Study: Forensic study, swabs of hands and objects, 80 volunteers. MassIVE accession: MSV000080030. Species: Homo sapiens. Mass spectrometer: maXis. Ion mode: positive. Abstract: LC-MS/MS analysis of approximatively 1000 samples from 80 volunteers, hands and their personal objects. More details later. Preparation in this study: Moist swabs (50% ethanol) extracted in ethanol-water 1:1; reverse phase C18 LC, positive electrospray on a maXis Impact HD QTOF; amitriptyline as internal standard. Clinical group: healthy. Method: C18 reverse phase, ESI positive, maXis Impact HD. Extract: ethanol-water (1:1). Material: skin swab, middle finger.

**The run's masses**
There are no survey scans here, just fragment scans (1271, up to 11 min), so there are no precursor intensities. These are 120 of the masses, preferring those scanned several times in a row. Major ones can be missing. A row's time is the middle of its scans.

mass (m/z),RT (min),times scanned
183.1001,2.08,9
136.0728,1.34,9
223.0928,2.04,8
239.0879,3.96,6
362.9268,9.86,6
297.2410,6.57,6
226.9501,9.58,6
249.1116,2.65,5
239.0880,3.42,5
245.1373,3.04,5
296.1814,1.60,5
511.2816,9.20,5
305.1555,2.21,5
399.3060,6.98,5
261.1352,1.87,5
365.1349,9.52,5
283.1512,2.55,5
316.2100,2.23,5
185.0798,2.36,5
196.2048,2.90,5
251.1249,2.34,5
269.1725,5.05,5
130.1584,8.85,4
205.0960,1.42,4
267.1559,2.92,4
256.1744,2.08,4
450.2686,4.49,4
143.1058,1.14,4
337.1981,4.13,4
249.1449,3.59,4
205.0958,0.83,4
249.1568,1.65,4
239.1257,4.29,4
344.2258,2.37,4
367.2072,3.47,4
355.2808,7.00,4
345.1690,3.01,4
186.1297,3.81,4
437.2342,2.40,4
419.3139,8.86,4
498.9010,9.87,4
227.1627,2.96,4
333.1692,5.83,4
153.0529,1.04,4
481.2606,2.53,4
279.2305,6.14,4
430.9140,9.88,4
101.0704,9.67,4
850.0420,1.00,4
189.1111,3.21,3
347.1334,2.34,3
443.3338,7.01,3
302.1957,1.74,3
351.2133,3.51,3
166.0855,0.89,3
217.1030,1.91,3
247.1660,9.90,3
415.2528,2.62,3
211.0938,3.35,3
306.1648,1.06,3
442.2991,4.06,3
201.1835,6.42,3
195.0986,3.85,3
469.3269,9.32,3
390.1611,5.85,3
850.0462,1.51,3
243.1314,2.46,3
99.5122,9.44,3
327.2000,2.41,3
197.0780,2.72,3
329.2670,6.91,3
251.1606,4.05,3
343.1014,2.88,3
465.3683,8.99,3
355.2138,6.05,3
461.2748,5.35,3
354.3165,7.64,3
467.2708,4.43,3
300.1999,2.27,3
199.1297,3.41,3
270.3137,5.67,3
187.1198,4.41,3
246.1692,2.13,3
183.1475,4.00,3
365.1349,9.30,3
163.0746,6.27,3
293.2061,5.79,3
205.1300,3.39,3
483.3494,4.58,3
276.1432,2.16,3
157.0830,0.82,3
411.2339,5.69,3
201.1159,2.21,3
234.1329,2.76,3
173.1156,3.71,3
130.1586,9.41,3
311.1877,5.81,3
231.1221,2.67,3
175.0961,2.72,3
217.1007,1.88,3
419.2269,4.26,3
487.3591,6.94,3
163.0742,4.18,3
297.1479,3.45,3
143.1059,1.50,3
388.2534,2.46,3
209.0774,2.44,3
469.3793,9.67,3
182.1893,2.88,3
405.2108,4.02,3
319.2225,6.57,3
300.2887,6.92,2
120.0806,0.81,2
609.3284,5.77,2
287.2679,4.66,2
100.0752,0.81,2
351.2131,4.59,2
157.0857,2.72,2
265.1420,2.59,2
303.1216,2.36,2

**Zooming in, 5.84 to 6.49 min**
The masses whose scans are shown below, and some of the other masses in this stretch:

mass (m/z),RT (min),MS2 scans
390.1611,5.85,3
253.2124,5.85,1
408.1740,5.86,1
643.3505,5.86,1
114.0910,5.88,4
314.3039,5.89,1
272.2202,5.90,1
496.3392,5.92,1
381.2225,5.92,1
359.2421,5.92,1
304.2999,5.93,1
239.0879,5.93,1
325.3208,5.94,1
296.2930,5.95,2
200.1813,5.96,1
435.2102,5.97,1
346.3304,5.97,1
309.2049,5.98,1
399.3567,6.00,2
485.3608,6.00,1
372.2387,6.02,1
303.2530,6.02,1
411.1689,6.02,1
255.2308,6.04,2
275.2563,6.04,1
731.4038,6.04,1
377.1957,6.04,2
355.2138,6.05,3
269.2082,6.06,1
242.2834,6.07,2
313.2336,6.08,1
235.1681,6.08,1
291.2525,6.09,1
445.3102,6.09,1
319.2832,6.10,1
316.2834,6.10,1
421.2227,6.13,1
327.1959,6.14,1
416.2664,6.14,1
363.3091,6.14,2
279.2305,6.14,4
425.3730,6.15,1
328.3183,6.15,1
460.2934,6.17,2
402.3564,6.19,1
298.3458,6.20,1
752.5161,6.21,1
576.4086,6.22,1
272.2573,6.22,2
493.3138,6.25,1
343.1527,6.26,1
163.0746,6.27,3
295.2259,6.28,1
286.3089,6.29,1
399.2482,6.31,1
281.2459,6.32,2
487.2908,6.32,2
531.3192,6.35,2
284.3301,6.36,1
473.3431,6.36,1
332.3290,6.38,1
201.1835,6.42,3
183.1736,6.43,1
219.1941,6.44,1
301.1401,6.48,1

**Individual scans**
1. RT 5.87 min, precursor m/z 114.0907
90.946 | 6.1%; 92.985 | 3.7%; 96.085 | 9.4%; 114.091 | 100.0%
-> Best ion formula, uncertain: C6H12NO+.

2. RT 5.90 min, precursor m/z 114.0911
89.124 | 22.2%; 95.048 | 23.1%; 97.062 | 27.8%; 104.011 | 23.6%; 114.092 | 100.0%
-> Composition C6H12NO+; not identified further.

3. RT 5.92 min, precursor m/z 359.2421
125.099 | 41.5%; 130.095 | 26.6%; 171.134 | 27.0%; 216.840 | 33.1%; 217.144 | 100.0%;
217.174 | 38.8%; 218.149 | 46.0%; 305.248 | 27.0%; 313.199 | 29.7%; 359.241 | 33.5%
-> Neutral losses: C2H6O to 313.199.

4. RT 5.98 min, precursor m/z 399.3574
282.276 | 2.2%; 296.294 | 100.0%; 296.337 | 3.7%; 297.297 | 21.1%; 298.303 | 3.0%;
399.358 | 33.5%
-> C23H47N2O3+; most likely C23H46N2O3 as [M+H]+. No structure assigned. A better scan would help confirm this.
Possible structures for C23H46N2O3 [M+H]+ (probability):
pendecamaine, CCCCCCCCCCCCCCCC(=O)NCCC[N+](C)(C)CC(=O)[O-] (0.27)
none of these (0.73)
Assigned peaks:
m/z 296.294 C19H38NO+
m/z 399.358 precursor

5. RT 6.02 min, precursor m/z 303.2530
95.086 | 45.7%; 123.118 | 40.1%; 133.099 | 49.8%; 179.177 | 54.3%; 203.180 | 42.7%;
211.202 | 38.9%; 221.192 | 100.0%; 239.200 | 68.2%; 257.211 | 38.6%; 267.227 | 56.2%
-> Composition C17H35O4+; not identified further. A better scan would help confirm this. Much of the strong signal is not assigned to this ion.

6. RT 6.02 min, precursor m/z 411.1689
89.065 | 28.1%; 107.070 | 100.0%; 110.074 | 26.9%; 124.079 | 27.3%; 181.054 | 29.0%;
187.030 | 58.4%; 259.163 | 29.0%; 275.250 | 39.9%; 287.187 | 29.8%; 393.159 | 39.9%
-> Neutral losses: H2O to 393.159. Small ions: 107.070 C4H11O3+.

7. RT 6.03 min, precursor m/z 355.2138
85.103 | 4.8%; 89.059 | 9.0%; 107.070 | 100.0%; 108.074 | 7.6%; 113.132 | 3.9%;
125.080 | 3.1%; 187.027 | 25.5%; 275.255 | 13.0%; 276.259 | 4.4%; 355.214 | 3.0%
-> Small ions: 107.070 C4H11O3+, 89.059 C4H9O2+.

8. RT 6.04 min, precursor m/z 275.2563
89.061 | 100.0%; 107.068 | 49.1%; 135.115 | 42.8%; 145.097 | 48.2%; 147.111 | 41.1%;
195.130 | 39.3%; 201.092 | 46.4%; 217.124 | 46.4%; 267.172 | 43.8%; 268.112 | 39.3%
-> Best ion formula, uncertain: C16H35O3+. A better scan would help confirm this. Much of the strong signal is not assigned to this ion.

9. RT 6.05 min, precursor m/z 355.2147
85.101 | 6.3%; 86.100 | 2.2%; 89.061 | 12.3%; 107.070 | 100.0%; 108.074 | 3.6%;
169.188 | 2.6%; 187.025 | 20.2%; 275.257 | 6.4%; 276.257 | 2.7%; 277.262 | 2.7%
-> Small ions: 107.070 C4H11O3+, 85.101 C6H13+.

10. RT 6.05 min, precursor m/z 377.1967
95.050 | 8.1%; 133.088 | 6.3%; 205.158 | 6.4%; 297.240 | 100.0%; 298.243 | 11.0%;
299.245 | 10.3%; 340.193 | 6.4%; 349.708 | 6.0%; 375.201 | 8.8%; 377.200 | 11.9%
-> Best ion formula, uncertain: C16H34NaO6S+.
Possible structures for C16H34O6S [M+Na]+ (probability):
2-(2-dodecoxyethoxy)ethyl hydrogen sulfate, CCCCCCCCCCCCOCCOCCOS(=O)(=O)O (0.38)
none of these (0.62)
Assigned peaks:
m/z 95.050 C6H7O+
m/z 205.158 C14H21O+
m/z 297.240 C16H34NaO3+ loss of SO3
m/z 377.200 precursor

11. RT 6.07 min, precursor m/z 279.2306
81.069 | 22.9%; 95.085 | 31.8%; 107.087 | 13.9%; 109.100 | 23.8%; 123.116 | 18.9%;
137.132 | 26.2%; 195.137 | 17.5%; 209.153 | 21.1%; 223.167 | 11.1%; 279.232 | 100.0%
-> Composition C18H31O2+; not identified further.

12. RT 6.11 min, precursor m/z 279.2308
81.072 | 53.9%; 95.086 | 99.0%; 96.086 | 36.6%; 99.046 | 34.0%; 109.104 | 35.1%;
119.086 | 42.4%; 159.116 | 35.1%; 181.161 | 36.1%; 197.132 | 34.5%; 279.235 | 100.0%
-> Small ions: 119.086 C9H11+, 95.086 C7H11+.

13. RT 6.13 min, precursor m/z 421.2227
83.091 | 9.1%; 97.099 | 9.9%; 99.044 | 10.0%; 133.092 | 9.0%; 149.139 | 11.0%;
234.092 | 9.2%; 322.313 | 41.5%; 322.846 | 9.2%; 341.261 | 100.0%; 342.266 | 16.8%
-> Best ion formula, uncertain: C18H38NaO7S+. A better scan would help confirm this. Much of the strong signal is not assigned to this ion.

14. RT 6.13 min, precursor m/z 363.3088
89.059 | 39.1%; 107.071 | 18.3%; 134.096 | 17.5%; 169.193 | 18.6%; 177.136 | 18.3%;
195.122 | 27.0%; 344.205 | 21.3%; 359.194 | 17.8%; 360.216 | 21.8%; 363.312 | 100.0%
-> Best ion formula, uncertain: C20H43O5+. A better scan would help confirm this. Much of the strong signal is not assigned to this ion.

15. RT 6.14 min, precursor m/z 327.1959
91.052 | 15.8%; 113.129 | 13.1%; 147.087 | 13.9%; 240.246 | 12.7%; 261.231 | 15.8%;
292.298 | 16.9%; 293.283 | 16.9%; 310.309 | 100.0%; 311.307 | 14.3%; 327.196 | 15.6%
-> Unassigned.

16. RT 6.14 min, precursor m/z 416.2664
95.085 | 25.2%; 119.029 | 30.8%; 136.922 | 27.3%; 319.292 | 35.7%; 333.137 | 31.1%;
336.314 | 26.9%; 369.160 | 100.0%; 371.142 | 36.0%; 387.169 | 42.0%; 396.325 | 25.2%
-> Best ion formula, uncertain: C18H42NO7S+. A better scan would help confirm this. Much of the strong signal is not assigned to this ion.

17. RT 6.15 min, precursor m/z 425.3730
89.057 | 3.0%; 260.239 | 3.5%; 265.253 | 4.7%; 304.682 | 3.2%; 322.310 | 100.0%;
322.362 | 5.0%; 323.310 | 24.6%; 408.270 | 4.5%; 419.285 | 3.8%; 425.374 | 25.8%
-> Best ion formula, uncertain: C25H49N2O3+.
Possible structures (probability):
CCCCCCCCC=CCCCCCCCC(=O)NCCC[N+](C)(C)CC(=O)[O-] as [M+H]+ (0.38)
CCCCCCCCC=CCCCCCCCC(=O)NCCC[N+](C)(C)CC(=O)O as [M]+ (0.15)
none of these (0.47)
Assigned peaks:
m/z 265.253 C18H33O+
m/z 322.310 C21H40NO+
m/z 425.374 precursor

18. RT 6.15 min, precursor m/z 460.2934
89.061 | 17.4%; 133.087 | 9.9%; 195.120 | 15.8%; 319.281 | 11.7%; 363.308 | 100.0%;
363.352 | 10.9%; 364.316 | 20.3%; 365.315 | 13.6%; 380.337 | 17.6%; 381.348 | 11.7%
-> [M+NH4]+ of C20H42O8S; a weak lead is CCCCCCCCCCCCOCCOCCOCCOCCOS(=O)(=O)O or something close to it. A better scan would help confirm this.
Assigned peaks:
m/z 195.120 C12H19S+
m/z 319.281 C18H39O4+
m/z 363.308 C20H43O5+ loss of H3NO3S

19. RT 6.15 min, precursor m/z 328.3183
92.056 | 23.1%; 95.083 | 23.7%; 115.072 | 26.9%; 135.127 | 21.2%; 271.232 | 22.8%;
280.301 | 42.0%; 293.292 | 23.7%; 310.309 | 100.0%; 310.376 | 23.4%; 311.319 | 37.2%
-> Best ion formula, uncertain: C20H42NO2+. Much of the strong signal is not assigned to this ion.

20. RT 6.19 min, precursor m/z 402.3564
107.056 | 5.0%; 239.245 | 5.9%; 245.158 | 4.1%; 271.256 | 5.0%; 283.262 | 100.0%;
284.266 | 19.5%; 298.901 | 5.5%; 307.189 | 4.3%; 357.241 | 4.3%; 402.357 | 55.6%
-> Best ion formula, uncertain: C23H48NO4+.
Assigned peaks:
m/z 283.262 C18H35O2+
m/z 402.357 precursor

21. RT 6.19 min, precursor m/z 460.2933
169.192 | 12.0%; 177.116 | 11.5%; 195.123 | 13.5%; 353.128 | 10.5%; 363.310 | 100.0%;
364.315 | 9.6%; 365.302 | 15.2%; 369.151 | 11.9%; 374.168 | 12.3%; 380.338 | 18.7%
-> [M+NH4]+ of C20H42O8S; a weak lead is CCCCCCCCCCCCOCCOCCOCCOCCOS(=O)(=O)O or something close to it. Likely class: Organic sulfuric acids and derivatives. A better scan would help confirm this.
Assigned peaks:
m/z 195.123 C8H19O5+
m/z 363.310 C20H43O5+ loss of H3NO3S

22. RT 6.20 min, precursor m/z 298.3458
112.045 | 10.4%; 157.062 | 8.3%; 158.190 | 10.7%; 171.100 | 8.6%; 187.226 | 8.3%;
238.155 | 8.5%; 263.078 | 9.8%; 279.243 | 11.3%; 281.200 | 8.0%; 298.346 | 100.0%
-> Best ion formula, uncertain: C20H44N+.

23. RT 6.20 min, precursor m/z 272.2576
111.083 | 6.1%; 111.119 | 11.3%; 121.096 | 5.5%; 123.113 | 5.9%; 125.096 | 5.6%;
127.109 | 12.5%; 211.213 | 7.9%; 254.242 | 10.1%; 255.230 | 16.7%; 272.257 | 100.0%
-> C16H34NO2+; most likely C16H33NO2 as [M+H]+. No structure assigned.

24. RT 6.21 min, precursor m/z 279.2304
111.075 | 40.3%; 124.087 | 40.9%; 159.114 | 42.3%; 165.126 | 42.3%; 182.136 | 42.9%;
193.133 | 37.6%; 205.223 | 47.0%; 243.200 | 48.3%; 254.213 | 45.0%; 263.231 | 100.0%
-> Best ion formula, uncertain: C18H31O2+. Much of the strong signal is not assigned to this ion.

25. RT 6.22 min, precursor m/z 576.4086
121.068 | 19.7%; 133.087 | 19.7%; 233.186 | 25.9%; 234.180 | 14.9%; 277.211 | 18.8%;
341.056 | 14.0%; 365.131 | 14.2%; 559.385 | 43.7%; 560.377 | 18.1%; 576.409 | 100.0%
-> Best ion formula, uncertain: C30H58NO9+.

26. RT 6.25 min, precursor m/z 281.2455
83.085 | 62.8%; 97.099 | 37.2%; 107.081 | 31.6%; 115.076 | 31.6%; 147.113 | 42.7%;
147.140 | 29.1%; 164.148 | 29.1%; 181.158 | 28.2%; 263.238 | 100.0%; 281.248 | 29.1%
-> A weak lead: FA 18:2, C18H32O2, [M+H]+. Much of the strong signal is not assigned to this ion.

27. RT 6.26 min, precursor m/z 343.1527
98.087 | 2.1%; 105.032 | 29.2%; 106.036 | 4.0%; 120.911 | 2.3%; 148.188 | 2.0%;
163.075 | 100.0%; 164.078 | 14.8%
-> [M+H]+ of C20H22O5; a weak lead is Di(propylene glycol) dibenzoate, CC(COCC(C)OC(=O)c1ccccc1)OC(=O)c1ccccc1 or something close to it. A better scan would help confirm this.
Possible structures for C20H22O5 [M+H]+ (probability):
Di(propylene glycol) dibenzoate, CC(COCC(C)OC(=O)c1ccccc1)OC(=O)c1ccccc1 (0.49)
2-(2-benzoyloxypropoxy)propyl benzoate, CC(COC(=O)c1ccccc1)OCC(C)OC(=O)c1ccccc1 (0.07)
3-(3-benzoyloxypropoxy)propyl benzoate, O=C(OCCCOCCCOC(=O)c1ccccc1)c1ccccc1 (0.06)
none of these (0.38)
Assigned peaks:
m/z 105.032 C7H5O+
m/z 163.075 C10H11O2+

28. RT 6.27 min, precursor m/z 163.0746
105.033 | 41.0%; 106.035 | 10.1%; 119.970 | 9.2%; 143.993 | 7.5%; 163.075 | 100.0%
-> C10H11O2+; most likely C10H10O2 as [M+H]+. No structure assigned.
Possible structures for C10H10O2 [M+H]+ (probability):
Benzoylacetone, CC(=O)CC(=O)c1ccccc1 (0.25)
Allyl benzoate, C=CCOC(=O)c1ccccc1 (0.13)
1-(7-methoxycyclohepta-1,3,4,6-tetraen-1-yl)ethanone, COC1=CC=C=CC=C1C(C)=O (0.09)
none of these (0.53)
Assigned peaks:
m/z 105.033 C7H5O+ loss of C3H6O
m/z 163.075 precursor

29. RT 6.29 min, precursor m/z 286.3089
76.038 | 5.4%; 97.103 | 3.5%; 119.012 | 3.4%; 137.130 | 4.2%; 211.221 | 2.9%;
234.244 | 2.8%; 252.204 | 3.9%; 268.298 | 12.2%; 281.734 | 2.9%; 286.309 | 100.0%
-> Best ion formula, uncertain: C18H40NO+.

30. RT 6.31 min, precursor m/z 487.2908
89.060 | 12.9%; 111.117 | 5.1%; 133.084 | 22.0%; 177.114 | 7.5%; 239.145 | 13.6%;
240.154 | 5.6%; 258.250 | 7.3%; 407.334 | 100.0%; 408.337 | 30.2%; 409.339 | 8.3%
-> Neutral losses: SO3 to 407.334. Small ions: 111.117 C8H15+, 89.060 C4H9O2+.

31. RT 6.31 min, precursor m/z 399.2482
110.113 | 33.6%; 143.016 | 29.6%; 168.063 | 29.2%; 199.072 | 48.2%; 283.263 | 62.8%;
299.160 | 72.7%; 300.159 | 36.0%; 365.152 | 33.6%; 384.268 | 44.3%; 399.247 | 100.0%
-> Composition C18H40O7P+; not identified further. A better scan would help confirm this. Much of the strong signal is not assigned to this ion.

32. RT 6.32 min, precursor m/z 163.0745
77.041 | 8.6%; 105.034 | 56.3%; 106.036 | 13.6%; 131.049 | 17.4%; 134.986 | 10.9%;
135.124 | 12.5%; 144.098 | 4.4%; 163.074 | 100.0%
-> Composition C10H11O2+; not identified further. A better scan would help confirm this.
Possible structures for C10H10O2 [M+H]+ (probability):
Benzoylacetone, CC(=O)CC(=O)c1ccccc1 (0.23)
Allyl benzoate, C=CCOC(=O)c1ccccc1 (0.12)
none of these (0.65)
Assigned peaks:
m/z 105.034 C7H5O+ loss of C3H6O
m/z 131.049 C9H7O+ loss of CH4O
m/z 163.074 precursor

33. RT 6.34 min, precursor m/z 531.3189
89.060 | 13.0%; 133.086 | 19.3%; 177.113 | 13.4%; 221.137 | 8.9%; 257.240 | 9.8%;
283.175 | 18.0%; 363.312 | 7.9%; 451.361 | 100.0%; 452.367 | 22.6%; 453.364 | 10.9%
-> [M+H]+ of C24H50O10S; a weak lead is CCCCCCCCCCCCOCCOCCOCCOCCOCCOCCOS(=O)(=O)O or something close to it.
Assigned peaks:
m/z 89.060 C4H9O2+
m/z 133.086 C6H13O3+
m/z 177.113 C8H17O4+
m/z 283.175 C12H27O7+
m/z 451.361 C24H51O7+ loss of SO3

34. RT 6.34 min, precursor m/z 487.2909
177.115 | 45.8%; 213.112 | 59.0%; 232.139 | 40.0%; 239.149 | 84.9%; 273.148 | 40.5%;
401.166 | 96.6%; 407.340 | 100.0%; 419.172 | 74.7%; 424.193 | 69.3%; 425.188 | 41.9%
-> Best ion formula, uncertain: C22H47O9S+. A better scan would help confirm this. Much of the strong signal is not assigned to this ion.

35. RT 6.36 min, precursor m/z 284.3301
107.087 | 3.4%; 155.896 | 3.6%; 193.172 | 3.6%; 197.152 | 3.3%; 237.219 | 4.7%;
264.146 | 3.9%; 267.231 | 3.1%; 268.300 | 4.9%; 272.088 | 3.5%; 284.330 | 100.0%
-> Best ion formula, uncertain: C19H42N+.

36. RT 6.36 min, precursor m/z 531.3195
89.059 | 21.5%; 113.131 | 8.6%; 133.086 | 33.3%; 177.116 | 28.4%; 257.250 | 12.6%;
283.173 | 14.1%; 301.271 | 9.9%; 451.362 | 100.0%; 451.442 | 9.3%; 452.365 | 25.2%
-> [M+H]+ of C24H50O10S; a weak lead is CCCCCCCCCCCCOCCOCCOCCOCCOCCOCCOS(=O)(=O)O or something close to it.
Assigned peaks:
m/z 89.059 C4H9O2+
m/z 133.086 C6H13O3+
m/z 451.362 C24H51O7+ loss of SO3

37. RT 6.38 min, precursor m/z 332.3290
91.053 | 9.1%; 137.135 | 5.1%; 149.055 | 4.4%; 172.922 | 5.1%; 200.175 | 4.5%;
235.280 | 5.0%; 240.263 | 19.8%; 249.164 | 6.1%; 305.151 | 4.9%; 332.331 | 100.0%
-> Best ion formula, uncertain: C23H42N+.

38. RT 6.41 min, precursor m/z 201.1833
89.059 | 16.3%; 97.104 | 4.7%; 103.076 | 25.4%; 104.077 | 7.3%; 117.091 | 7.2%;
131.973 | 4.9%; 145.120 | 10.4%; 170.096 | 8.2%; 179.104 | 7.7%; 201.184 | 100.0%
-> Best ion formula, uncertain: C12H25O2+.

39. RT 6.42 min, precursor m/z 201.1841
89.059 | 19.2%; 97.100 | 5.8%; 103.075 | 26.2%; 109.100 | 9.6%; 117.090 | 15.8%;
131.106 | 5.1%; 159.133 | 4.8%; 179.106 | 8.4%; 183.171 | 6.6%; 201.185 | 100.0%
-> C12H25O2+; most likely C12H24O2 as [M+H]+. No structure assigned.
Possible structures for C12H24O2 [M+H]+ (probability):
Methyl undecanoate, CCCCCCCCCCC(=O)OC (0.29)
Decyl acetate, CCCCCCCCCCOC(C)=O (0.06)
none of these (0.65)
Assigned peaks:
m/z 103.075 C5H11O2+ loss of C7H14
m/z 109.100 C8H13+
m/z 117.090 C6H13O2+ loss of C6H12
m/z 131.106 C7H15O2+ loss of C5H10
m/z 201.185 precursor

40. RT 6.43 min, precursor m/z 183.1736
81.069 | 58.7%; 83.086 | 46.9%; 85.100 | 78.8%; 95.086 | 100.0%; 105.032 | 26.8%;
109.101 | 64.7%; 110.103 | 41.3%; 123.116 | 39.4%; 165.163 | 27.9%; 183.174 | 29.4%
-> C12H23O+; most likely C12H22O as [M+H]+. No structure assigned.
Assigned peaks:
m/z 81.069 C6H9+
m/z 83.086 C6H11+
m/z 85.100 C6H13+ loss of C6H10O
m/z 95.086 C7H11+ loss of C5H12O
m/z 109.101 C8H13+ loss of C4H10O
m/z 123.116 C9H15+ loss of C3H8O
m/z 165.163 C12H21+ loss of H2O
m/z 183.174 precursor

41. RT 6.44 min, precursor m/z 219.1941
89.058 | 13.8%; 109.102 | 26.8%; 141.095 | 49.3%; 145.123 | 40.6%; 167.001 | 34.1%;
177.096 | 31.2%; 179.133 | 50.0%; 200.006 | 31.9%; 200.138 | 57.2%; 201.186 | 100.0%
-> Best ion formula, uncertain: C12H27O3+. Much of the strong signal is not assigned to this ion.

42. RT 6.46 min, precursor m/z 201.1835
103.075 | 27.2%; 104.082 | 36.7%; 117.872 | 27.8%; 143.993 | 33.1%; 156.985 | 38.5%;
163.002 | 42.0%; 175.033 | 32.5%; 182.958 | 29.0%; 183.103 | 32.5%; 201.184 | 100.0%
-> Composition C12H25O2+; not identified further. A better scan would help confirm this. Much of the strong signal is not assigned to this ion.

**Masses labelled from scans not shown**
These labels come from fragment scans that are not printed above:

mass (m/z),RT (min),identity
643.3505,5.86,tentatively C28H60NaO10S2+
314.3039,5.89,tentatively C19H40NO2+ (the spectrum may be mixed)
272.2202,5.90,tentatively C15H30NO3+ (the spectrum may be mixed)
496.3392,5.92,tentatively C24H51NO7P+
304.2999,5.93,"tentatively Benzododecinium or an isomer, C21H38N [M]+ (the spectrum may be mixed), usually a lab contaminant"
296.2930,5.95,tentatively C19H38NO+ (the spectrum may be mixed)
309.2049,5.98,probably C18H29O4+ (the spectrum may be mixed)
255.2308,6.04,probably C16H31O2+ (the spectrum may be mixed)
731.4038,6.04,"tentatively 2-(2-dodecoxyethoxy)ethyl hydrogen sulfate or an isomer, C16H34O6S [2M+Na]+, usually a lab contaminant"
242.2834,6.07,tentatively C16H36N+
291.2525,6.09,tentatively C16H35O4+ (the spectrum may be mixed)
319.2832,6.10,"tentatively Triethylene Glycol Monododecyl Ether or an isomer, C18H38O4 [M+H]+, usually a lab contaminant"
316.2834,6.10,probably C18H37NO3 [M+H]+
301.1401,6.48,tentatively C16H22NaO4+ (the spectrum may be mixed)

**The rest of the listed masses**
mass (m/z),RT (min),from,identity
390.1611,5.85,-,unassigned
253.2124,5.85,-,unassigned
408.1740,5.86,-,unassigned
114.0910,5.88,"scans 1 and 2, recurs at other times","tentatively C6H12NO+ (perhaps background, or a peak's tail)"
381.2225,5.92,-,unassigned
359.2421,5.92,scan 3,unassigned
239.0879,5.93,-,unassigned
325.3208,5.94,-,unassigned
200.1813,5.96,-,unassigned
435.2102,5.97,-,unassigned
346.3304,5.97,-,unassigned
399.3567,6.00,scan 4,probably C23H46N2O3 [M+H]+
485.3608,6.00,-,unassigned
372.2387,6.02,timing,"probably [M+NH4]+ of the molecule that gives 731.4038 (tentatively 2-(2-dodecoxyethoxy)ethyl hydrogen sulfate or an isomer), usually a lab contaminant"
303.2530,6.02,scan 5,probably C17H35O4+ (the spectrum may be mixed)
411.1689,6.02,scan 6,unassigned
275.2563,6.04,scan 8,tentatively C16H35O3+ (the spectrum may be mixed)
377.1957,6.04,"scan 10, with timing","probably [M+Na]+ of the molecule that gives 731.4038 (tentatively 2-(2-dodecoxyethoxy)ethyl hydrogen sulfate or an isomer), usually a lab contaminant"
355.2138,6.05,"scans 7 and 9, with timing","probably [M+H]+ of the molecule that gives 731.4038 (tentatively 2-(2-dodecoxyethoxy)ethyl hydrogen sulfate or an isomer), usually a lab contaminant"
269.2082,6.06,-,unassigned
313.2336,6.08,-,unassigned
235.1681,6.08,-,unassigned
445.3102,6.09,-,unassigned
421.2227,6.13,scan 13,tentatively C18H38NaO7S+ (the spectrum may be mixed)
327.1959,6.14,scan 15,unassigned
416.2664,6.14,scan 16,tentatively C18H42NO7S+ (the spectrum may be mixed)
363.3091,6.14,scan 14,tentatively C20H43O5+ (the spectrum may be mixed)
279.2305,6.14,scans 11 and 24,probably C18H31O2+
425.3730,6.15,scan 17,tentatively C25H49N2O3+
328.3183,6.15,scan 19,tentatively C20H42NO2+ (the spectrum may be mixed)
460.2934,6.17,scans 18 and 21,"tentatively CCCCCCCCCCCCOCCOCCOCCOCCOS(=O)(=O)O or an isomer, C20H42O8S [M+NH4]+, usually a lab contaminant"
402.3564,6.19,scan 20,tentatively C23H48NO4+
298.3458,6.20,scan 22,tentatively C20H44N+
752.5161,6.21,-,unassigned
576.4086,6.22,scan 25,tentatively C30H58NO9+
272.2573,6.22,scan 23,probably C16H33NO2 [M+H]+
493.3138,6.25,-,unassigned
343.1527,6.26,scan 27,"tentatively Di(propylene glycol) dibenzoate or an isomer, C20H22O5 [M+H]+, usually a lab contaminant"
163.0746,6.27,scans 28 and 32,probably C10H10O2 [M+H]+
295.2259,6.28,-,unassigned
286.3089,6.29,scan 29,tentatively C18H40NO+
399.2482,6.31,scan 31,probably C18H40O7P+ (the spectrum may be mixed)
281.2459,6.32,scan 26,"tentatively FA 18:2, C18H32O2 [M+H]+ (the spectrum may be mixed)"
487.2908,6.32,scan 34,tentatively C22H47O9S+ (the spectrum may be mixed)
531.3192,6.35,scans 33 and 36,"tentatively CCCCCCCCCCCCOCCOCCOCCOCCOCCOCCOS(=O)(=O)O or an isomer, C24H50O10S [M+H]+, usually a lab contaminant"
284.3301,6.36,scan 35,tentatively C19H42N+
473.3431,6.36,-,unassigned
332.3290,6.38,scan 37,tentatively C23H42N+
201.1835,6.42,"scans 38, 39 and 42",probably C12H24O2 [M+H]+
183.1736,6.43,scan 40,probably C12H22O [M+H]+
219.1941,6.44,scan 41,tentatively C12H27O3+ (the spectrum may be mixed)

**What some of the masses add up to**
- At 6.04 min, 4 masses probably come from one molecule, tentatively 2-(2-dodecoxyethoxy)ethyl hydrogen sulfate or an isomer (C16H34O6S), usually a lab contaminant: 731.4038 [2M+Na]+, 355.2138 [M+H]+, 377.1957 [M+Na]+ and 372.2387 [M+NH4]+.